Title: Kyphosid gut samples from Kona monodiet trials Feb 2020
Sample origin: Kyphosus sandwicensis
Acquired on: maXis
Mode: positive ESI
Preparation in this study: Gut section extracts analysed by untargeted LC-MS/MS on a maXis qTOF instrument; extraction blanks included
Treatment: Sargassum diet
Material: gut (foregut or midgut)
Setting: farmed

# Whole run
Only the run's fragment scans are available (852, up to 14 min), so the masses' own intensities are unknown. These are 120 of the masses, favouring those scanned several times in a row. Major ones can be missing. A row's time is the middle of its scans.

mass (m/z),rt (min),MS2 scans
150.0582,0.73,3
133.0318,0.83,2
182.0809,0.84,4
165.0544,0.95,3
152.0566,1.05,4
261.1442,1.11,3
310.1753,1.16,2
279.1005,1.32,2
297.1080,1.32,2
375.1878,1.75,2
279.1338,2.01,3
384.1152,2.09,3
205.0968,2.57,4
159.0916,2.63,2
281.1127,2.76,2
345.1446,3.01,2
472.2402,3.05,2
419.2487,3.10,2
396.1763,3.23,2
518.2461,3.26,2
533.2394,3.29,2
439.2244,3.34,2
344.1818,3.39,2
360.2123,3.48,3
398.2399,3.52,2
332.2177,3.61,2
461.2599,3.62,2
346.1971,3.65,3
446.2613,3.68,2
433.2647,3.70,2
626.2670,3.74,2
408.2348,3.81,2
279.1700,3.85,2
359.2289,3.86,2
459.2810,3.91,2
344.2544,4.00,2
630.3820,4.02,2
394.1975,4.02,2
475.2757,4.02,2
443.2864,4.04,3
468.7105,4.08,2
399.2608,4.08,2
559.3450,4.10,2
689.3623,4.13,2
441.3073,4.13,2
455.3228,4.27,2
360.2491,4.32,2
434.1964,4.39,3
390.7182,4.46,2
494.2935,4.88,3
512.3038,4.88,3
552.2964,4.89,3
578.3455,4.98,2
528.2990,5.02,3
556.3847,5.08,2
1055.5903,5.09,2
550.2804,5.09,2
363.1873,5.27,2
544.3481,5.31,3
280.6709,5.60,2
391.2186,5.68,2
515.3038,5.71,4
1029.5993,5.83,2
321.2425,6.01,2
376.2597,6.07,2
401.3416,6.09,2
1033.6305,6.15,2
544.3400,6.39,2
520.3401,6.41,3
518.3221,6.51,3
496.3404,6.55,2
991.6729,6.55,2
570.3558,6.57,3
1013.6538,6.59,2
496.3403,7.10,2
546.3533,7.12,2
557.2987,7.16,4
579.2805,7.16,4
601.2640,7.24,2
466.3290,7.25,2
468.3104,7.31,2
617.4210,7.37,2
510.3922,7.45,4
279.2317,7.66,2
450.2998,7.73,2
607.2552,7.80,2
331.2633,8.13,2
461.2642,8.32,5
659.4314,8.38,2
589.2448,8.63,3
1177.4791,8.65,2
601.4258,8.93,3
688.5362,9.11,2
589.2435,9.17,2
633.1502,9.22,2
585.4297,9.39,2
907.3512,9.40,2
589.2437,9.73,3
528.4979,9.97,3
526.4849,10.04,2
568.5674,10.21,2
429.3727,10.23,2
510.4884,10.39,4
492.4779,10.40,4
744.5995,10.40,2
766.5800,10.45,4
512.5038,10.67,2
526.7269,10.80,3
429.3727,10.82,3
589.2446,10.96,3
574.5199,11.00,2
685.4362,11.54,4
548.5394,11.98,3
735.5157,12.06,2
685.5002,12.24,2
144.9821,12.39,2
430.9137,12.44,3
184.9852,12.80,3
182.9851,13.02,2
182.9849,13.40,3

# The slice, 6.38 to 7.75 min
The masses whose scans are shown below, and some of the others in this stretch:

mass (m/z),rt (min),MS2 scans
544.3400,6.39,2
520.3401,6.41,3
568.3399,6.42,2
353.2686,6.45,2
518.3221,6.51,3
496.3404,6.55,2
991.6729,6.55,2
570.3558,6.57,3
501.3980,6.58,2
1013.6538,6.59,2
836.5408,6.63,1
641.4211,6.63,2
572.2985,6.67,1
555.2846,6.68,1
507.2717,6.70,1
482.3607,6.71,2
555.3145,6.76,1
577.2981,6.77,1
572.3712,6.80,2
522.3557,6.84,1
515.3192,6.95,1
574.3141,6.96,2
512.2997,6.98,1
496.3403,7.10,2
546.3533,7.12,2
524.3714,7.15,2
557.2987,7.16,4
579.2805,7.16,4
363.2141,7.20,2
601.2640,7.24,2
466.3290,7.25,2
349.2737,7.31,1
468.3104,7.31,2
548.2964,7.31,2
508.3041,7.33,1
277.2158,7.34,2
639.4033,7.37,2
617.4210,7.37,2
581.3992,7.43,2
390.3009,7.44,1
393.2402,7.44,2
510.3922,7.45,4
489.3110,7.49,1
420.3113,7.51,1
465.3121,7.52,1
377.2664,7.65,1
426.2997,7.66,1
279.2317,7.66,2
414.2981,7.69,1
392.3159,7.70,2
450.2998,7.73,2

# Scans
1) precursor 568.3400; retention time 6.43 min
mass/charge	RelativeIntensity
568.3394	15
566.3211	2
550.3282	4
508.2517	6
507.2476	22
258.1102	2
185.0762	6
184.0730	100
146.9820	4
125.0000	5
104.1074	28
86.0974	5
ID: Probably LPC 22:6, C30H50NO7P, as [M+H]+. Confidence 0.82.
Peak assignments:
568.3394 C30H51NO7P+ (precursor)
184.0730 C5H15NO4P+
125.0000 C2H6O4P+
104.1074 C5H14NO+
86.0974 C5H12N+

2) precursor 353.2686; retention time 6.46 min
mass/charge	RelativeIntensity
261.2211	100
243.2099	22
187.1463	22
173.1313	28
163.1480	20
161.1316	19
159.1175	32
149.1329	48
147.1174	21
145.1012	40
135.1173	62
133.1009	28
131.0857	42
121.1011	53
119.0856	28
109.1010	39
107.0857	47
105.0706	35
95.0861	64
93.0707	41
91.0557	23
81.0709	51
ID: Tentatively the lipid MG 18:3 (C21H36O4, [M+H]+). Confidence 0.56.
Peak assignments:
261.2211 C18H29O+ (loss of C3H8O3)
163.1480 C12H19+
161.1316 C12H17+
159.1175 C12H15+
149.1329 C11H17+
147.1174 C11H15+
145.1012 C11H13+
135.1173 C10H15+
133.1009 C10H13+
131.0857 C10H11+
121.1011 C9H13+
119.0856 C9H11+
109.1010 C8H13+
107.0857 C8H11+
105.0706 C8H9+
95.0861 C7H11+
93.0707 C7H9+
81.0709 C6H9+

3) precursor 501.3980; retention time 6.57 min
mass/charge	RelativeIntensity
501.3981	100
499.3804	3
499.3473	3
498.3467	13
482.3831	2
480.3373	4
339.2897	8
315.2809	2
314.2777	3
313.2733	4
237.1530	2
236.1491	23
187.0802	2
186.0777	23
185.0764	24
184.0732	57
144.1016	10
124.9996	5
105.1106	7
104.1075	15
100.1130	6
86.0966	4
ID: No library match. No confident formula. Fragments with one fitting formula: 104.1075 C5H14NO+, 86.0966 C5H12N+. Possible markers: 104.1075 (choline).

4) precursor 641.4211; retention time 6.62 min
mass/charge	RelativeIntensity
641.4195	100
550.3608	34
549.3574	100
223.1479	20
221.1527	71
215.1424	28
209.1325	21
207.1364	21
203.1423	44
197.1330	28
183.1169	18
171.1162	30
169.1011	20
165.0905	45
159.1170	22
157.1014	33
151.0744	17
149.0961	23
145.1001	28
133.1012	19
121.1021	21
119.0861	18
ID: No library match. No confident formula. Fragments with one fitting formula: 169.1011 C13H13+, 159.1170 C12H15+, 157.1014 C12H13+, 149.0961 C10H13O+, 133.1012 C10H13+, 119.0861 C9H11+.

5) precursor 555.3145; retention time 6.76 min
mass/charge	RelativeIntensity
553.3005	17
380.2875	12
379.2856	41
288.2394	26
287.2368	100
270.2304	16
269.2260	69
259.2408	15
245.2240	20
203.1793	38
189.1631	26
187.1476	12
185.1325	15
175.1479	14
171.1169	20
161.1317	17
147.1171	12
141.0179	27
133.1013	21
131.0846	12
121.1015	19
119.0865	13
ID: Tentative composition C29H47O10+. Confidence 0.57.
Peak assignments:
379.2856 C23H39O4+
287.2368 C20H31O+
269.2260 C20H29+
203.1793 C15H23+
189.1631 C14H21+
187.1476 C14H19+
185.1325 C14H17+
175.1479 C13H19+
171.1169 C13H15+
161.1317 C12H17+
147.1171 C11H15+
141.0179 C6H5O4+
133.1013 C10H13+
131.0846 C10H11+
121.1015 C9H13+
119.0865 C9H11+

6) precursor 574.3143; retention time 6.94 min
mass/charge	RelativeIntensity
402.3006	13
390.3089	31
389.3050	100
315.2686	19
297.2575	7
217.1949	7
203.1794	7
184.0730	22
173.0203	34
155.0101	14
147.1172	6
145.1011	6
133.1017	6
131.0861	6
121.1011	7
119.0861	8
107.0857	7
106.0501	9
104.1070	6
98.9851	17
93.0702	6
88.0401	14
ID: Tentatively the lipid LPS 22:4 (C28H48NO9P, [M+H]+). Confidence 0.60.
Peak assignments:
402.3006 C25H40NO3+
389.3050 C25H41O3+
315.2686 C22H35O+
297.2575 C22H33+
217.1949 C16H25+
203.1794 C15H23+
184.0730 C5H15NO4P+
173.0203 C3H10O6P+
155.0101 C3H8O5P+
147.1172 C11H15+
145.1011 C11H13+
133.1017 C10H13+
131.0861 C10H11+
121.1011 C9H13+
119.0861 C9H11+
107.0857 C8H11+
106.0501 C3H8NO3+
104.1070 C5H14NO+
98.9851 H4O4P+
93.0702 C7H9+
88.0401 C3H6NO2+

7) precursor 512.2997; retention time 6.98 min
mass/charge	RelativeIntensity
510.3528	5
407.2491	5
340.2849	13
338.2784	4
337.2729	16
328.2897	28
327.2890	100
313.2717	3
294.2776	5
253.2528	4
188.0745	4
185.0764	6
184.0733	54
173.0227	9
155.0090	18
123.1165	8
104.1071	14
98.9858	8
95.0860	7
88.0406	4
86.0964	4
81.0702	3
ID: Probably LPS 17:0, C23H46NO9P, as [M+H]+. Confidence 0.73.
Peak assignments:
340.2849 C20H38NO3+
337.2729 C21H37O3+
327.2890 C20H39O3+
253.2528 C17H33O+
184.0733 C5H15NO4P+
123.1165 C9H15+
104.1071 C5H14NO+
95.0860 C7H11+
86.0964 C5H12N+

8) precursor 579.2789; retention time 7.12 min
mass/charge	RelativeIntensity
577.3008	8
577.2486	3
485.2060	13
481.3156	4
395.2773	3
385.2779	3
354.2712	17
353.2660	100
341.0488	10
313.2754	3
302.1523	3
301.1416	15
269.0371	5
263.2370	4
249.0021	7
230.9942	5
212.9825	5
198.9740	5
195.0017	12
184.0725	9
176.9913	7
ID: Probably SQMG 16:0, C25H48O11S, as [M+Na]+. Confidence 0.71.
Peak assignments:
485.2060 C20H37O11S+ (loss of C5H11Na)
353.2660 C19H38NaO4+
263.2370 C18H31O+
230.9942 C6H8NaO6S+

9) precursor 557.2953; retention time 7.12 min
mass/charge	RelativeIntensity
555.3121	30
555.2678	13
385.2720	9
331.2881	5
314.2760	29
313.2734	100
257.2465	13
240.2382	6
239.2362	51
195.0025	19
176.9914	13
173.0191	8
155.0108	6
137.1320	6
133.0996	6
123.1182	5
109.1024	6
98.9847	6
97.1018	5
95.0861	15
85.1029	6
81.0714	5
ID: Elutes with scan 8, and the two masses fit one molecule, C25H48O11S, as [M+Na]+ there and [M+H]+ here. From this scan alone: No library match. No confident formula. Fragments with one fitting formula: 137.1320 C10H17+, 97.1018 C7H13+, 95.0861 C7H11+.

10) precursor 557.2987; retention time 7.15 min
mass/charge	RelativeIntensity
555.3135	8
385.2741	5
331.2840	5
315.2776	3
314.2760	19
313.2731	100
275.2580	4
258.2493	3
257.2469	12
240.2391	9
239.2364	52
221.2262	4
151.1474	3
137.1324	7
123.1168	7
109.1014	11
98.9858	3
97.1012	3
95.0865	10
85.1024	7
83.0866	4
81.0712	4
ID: Appears at about the same time as scan 8, and together they fit one molecule, C25H48O11S, as [M+Na]+ there and [M+H]+ here. Tentatively the lipid SQMG 16:0 (C25H48O11S, [M+H]+). Confidence 0.65.
Peak assignments:
331.2840 C19H39O4+
313.2731 C19H37O3+
257.2469 C16H33O2+
239.2364 C16H31O+
137.1324 C10H17+
123.1168 C9H15+
109.1014 C8H13+
95.0865 C7H11+

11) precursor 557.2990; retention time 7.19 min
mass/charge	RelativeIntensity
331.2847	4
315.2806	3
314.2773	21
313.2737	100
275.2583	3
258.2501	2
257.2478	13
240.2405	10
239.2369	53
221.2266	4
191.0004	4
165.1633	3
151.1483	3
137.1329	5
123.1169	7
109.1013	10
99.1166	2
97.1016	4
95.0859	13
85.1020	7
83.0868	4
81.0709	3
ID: Appears at about the same time as scan 8, and together they fit one molecule, C25H48O11S, as [M+Na]+ there and [M+H]+ here. Tentatively the lipid SQMG 16:0 (C25H48O11S, [M+H]+). Confidence 0.66.
Peak assignments:
313.2737 C19H37O3+
257.2478 C16H33O2+
239.2369 C16H31O+
221.2266 C16H29+
191.0004 C6H7O5S+
137.1329 C10H17+
123.1169 C9H15+
109.1013 C8H13+
95.0859 C7H11+
85.1020 C6H13+

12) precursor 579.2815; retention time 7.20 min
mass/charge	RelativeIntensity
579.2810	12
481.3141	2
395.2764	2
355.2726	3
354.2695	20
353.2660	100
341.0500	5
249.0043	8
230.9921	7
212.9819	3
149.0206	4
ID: Probably SQMG 16:0, C25H48O11S, as [M+Na]+. Confidence 0.75.
Peak assignments:
579.2810 C25H48NaO11S+ (precursor)
353.2660 C19H38NaO4+
249.0043 C6H10NaO7S+

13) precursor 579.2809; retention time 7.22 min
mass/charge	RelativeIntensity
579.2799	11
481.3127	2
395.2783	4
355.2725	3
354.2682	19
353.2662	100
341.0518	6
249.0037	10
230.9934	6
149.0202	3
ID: Probably SQMG 16:0, C25H48O11S, as [M+Na]+. Confidence 0.75.
Peak assignments:
579.2799 C25H48NaO11S+ (precursor)
353.2662 C19H38NaO4+
341.0518 C9H18NaO10S+

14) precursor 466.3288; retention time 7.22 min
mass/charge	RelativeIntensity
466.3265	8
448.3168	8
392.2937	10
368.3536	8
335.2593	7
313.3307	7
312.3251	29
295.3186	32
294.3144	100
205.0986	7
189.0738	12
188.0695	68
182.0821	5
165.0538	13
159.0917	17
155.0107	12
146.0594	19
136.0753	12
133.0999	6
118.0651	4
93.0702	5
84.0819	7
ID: C23H49NO6P+; most likely C23H48NO6P as [M+H]+. No structure assigned.

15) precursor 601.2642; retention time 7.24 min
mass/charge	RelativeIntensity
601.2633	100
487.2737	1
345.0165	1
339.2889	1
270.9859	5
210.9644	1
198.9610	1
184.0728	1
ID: Comes out with scan 8, and the two masses fit one molecule, C25H48O11S, as [M+Na]+ there and [M+2Na-H]+ here. From this scan alone: Tentative composition C32H41O11+. A better scan would help confirm this.

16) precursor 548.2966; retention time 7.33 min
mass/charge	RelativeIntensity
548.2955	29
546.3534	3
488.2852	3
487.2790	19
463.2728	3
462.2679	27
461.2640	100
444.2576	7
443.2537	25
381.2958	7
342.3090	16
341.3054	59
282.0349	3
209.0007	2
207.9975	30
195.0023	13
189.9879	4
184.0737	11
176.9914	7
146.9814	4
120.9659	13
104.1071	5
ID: Tentatively the lipid LPS 18:0 (C24H48NO9P, [M+Na]+). Confidence 0.60.
Peak assignments:
548.2955 C24H48NNaO9P+ (precursor)
487.2790 C23H45NaO7P+ (loss of CH3NO2)
461.2640 C21H43NaO7P+ (loss of C3H5NO2)
443.2537 C21H41NaO6P+
341.3054 C21H41O3+
207.9975 C3H8NNaO6P+
195.0023 C3H9NaO6P+
146.9814 C2H5NaO4P+
104.1071 C5H14NO+

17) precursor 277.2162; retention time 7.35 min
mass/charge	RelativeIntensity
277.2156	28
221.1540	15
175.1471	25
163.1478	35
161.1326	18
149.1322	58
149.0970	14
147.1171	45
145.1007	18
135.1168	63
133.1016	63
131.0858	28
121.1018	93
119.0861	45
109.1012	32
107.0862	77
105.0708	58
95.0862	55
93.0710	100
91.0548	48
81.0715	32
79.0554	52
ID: Ion formula C18H29O2+; adduct and structure open. Confidence 1.00.
Peak assignments:
277.2156 C18H29O2+ (precursor)
221.1540 C14H21O2+ (loss of C4H8)
163.1478 C12H19+
161.1326 C12H17+
149.1322 C11H17+
149.0970 C10H13O+
147.1171 C11H15+
145.1007 C11H13+
135.1168 C10H15+
133.1016 C10H13+
131.0858 C10H11+
121.1018 C9H13+
119.0861 C9H11+
109.1012 C8H13+
107.0862 C8H11+
105.0708 C8H9+
95.0862 C7H11+
91.0548 C7H7+

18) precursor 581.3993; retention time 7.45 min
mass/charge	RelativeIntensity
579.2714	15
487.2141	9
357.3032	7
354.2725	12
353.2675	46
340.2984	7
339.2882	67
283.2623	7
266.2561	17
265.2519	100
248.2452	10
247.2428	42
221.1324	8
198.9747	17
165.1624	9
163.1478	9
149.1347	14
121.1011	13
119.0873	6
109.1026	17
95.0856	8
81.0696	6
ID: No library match. No confident formula. Fragments with one fitting formula: 163.1478 C12H19+, 121.1011 C9H13+, 95.0856 C7H11+, 81.0696 C6H9+.

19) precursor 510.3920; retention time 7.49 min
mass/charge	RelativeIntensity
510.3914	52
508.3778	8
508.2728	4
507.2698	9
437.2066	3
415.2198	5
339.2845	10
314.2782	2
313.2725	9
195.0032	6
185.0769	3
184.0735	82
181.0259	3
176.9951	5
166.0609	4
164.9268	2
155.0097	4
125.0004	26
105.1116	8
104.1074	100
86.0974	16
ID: Probably LPC O-18:0, C26H56NO6P, as [M+H]+. Confidence 0.75.
Peak assignments:
510.3914 C26H57NO6P+ (precursor)
184.0735 C5H15NO4P+
155.0097 C3H8O5P+
125.0004 C2H6O4P+
104.1074 C5H14NO+
86.0974 C5H12N+

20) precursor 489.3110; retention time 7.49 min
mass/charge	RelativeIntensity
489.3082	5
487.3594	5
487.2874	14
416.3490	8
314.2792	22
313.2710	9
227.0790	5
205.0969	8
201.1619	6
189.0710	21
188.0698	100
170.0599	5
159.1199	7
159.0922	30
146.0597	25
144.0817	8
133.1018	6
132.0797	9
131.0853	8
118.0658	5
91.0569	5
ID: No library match. No confident formula. Fragments with one fitting formula: 159.0922 C10H11N2+, 133.1018 C10H13+, 131.0853 C10H11+, 118.0658 C8H8N+. Possible markers: 159.0922 (tryptophan immonium).

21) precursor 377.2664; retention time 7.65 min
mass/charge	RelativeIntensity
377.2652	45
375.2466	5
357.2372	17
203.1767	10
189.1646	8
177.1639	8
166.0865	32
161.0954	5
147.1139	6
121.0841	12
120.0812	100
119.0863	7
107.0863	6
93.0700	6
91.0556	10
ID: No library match. No confident formula. Fragments with one fitting formula: 120.0812 C8H10N+, 107.0863 C8H11+, 93.0700 C7H9+. Possible markers: 120.0812 (phenylalanine immonium).

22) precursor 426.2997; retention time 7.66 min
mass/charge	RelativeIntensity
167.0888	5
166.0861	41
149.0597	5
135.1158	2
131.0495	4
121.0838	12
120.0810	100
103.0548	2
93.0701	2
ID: C27H40NO3+; most likely C27H39NO3 as [M+H]+. No structure assigned. Confidence 0.99. Likely class: Carboxylic acids and derivatives.
Peak assignments:
166.0861 C9H12NO2+
149.0597 C9H9O2+
131.0495 C9H7O+
120.0810 C8H10N+

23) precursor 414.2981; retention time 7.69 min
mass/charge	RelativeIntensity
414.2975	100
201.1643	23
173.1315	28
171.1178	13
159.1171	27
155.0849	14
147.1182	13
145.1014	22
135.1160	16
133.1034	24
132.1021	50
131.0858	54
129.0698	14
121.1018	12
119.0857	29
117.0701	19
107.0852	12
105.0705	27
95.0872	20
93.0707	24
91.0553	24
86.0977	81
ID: C24H41NNaO3+; most likely C24H41NO3 as [M+Na]+. No structure assigned. Confidence 0.92. Likely class: Carboxylic acids and derivatives. This ion alone may not settle the call.
Peak assignments:
414.2975 C24H41NNaO3+ (precursor)
201.1643 C15H21+
171.1178 C13H15+
159.1171 C12H15+
155.0849 C12H11+
145.1014 C11H13+
135.1160 C10H15+
132.1021 C6H14NO2+
131.0858 C10H11+
129.0698 C10H9+
121.1018 C9H13+
119.0857 C9H11+
117.0701 C9H9+
107.0852 C8H11+
105.0705 C8H9+
93.0707 C7H9+

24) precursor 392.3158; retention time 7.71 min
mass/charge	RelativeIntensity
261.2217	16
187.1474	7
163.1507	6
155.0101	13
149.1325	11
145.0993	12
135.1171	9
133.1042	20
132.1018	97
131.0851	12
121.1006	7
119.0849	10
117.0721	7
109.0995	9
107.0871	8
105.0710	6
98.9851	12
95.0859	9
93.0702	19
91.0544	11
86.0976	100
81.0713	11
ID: Comes out with scan 23, and the two masses fit one molecule, C24H41NO3, as [M+Na]+ there and [M+H]+ here. That would make the ion C24H42NO3+.

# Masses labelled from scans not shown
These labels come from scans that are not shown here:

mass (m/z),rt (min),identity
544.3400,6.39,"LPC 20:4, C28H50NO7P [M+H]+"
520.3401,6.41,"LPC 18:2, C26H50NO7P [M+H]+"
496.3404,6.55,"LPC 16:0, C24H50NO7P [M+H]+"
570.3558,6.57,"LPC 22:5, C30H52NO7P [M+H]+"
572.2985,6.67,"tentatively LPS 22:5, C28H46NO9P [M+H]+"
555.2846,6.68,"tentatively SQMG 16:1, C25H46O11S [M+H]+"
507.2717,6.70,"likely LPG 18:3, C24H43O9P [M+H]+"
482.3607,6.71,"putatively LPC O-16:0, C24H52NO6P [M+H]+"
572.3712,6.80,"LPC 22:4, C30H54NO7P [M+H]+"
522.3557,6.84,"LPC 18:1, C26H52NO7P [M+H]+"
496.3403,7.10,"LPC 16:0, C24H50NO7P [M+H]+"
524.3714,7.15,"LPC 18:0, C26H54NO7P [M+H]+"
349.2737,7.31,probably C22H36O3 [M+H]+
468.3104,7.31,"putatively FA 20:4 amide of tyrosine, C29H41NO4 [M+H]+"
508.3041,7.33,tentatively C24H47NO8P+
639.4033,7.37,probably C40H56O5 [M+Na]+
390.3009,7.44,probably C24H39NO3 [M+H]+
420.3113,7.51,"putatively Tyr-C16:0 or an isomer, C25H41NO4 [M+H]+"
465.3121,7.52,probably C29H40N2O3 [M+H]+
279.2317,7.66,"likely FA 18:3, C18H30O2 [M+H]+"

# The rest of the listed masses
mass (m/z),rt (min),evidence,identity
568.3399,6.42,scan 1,"likely LPC 22:6, C30H50NO7P [M+H]+"
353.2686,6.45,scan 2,"tentatively MG 18:3, C21H36O4 [M+H]+"
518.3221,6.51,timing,probably [M+Na]+ of the molecule that gives 496.3404 (LPC 16:0)
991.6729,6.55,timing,probably [2M+H]+ of the molecule that gives 496.3404 (LPC 16:0)
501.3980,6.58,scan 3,not assigned
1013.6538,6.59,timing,probably [2M+Na]+ of the molecule that gives 496.3404 (LPC 16:0)
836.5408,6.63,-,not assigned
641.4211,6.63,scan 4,not assigned
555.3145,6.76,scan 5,tentatively C29H47O10+
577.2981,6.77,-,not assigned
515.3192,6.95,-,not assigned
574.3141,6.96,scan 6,"tentatively LPS 22:4, C28H48NO9P [M+H]+"
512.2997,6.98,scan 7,"likely LPS 17:0, C23H46NO9P [M+H]+"
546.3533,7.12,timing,probably [M+Na]+ of the molecule that gives 524.3714 (LPC 18:0)
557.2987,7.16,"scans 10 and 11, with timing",probably [M+H]+ of the molecule that gives 579.2805 (likely SQMG 16:0)
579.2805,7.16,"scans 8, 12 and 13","likely SQMG 16:0, C25H48O11S [M+Na]+"
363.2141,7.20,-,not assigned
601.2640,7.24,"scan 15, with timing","tentatively C32H41O11+, though it may just be [M+2Na-H]+ of the molecule that gives 579.2805 (likely SQMG 16:0)"
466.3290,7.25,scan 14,probably C23H48NO6P [M+H]+
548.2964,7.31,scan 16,"tentatively LPS 18:0, C24H48NO9P [M+Na]+"
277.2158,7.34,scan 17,C18H29O2+
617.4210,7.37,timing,probably [M+H]+ of the molecule that gives 639.4033 (C40H56O5)
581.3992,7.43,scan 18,not assigned
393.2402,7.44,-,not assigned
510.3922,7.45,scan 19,"likely LPC O-18:0, C26H56NO6P [M+H]+"
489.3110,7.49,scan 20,not assigned
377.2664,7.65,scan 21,not assigned
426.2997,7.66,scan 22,probably C27H39NO3 [M+H]+
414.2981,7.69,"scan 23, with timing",probably [M+Na]+ of the molecule that gives 392.3159 (C24H41NO3)
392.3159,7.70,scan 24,probably C24H41NO3 [M+H]+
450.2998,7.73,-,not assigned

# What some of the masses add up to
- At 6.55 min, 4 masses probably come from one molecule, LPC 16:0 (C24H50NO7P): 496.3404 [M+H]+, 518.3221 [M+Na]+, 991.6729 [2M+H]+ and 1013.6538 [2M+Na]+.
- At 7.15 min, 2 masses probably come from one molecule, LPC 18:0 (C26H54NO7P): 524.3714 [M+H]+ and 546.3533 [M+Na]+.
- At 7.16 min, 2 masses probably come from one molecule, likely SQMG 16:0 (C25H48O11S): 579.2805 [M+Na]+ and 557.2987 [M+H]+.
- At 7.37 min, 2 masses probably come from one molecule, C40H56O5: 639.4033 [M+Na]+ and 617.4210 [M+H]+.
- At 7.70 min, 2 masses probably come from one molecule, C24H41NO3: 392.3159 [M+H]+ and 414.2981 [M+Na]+.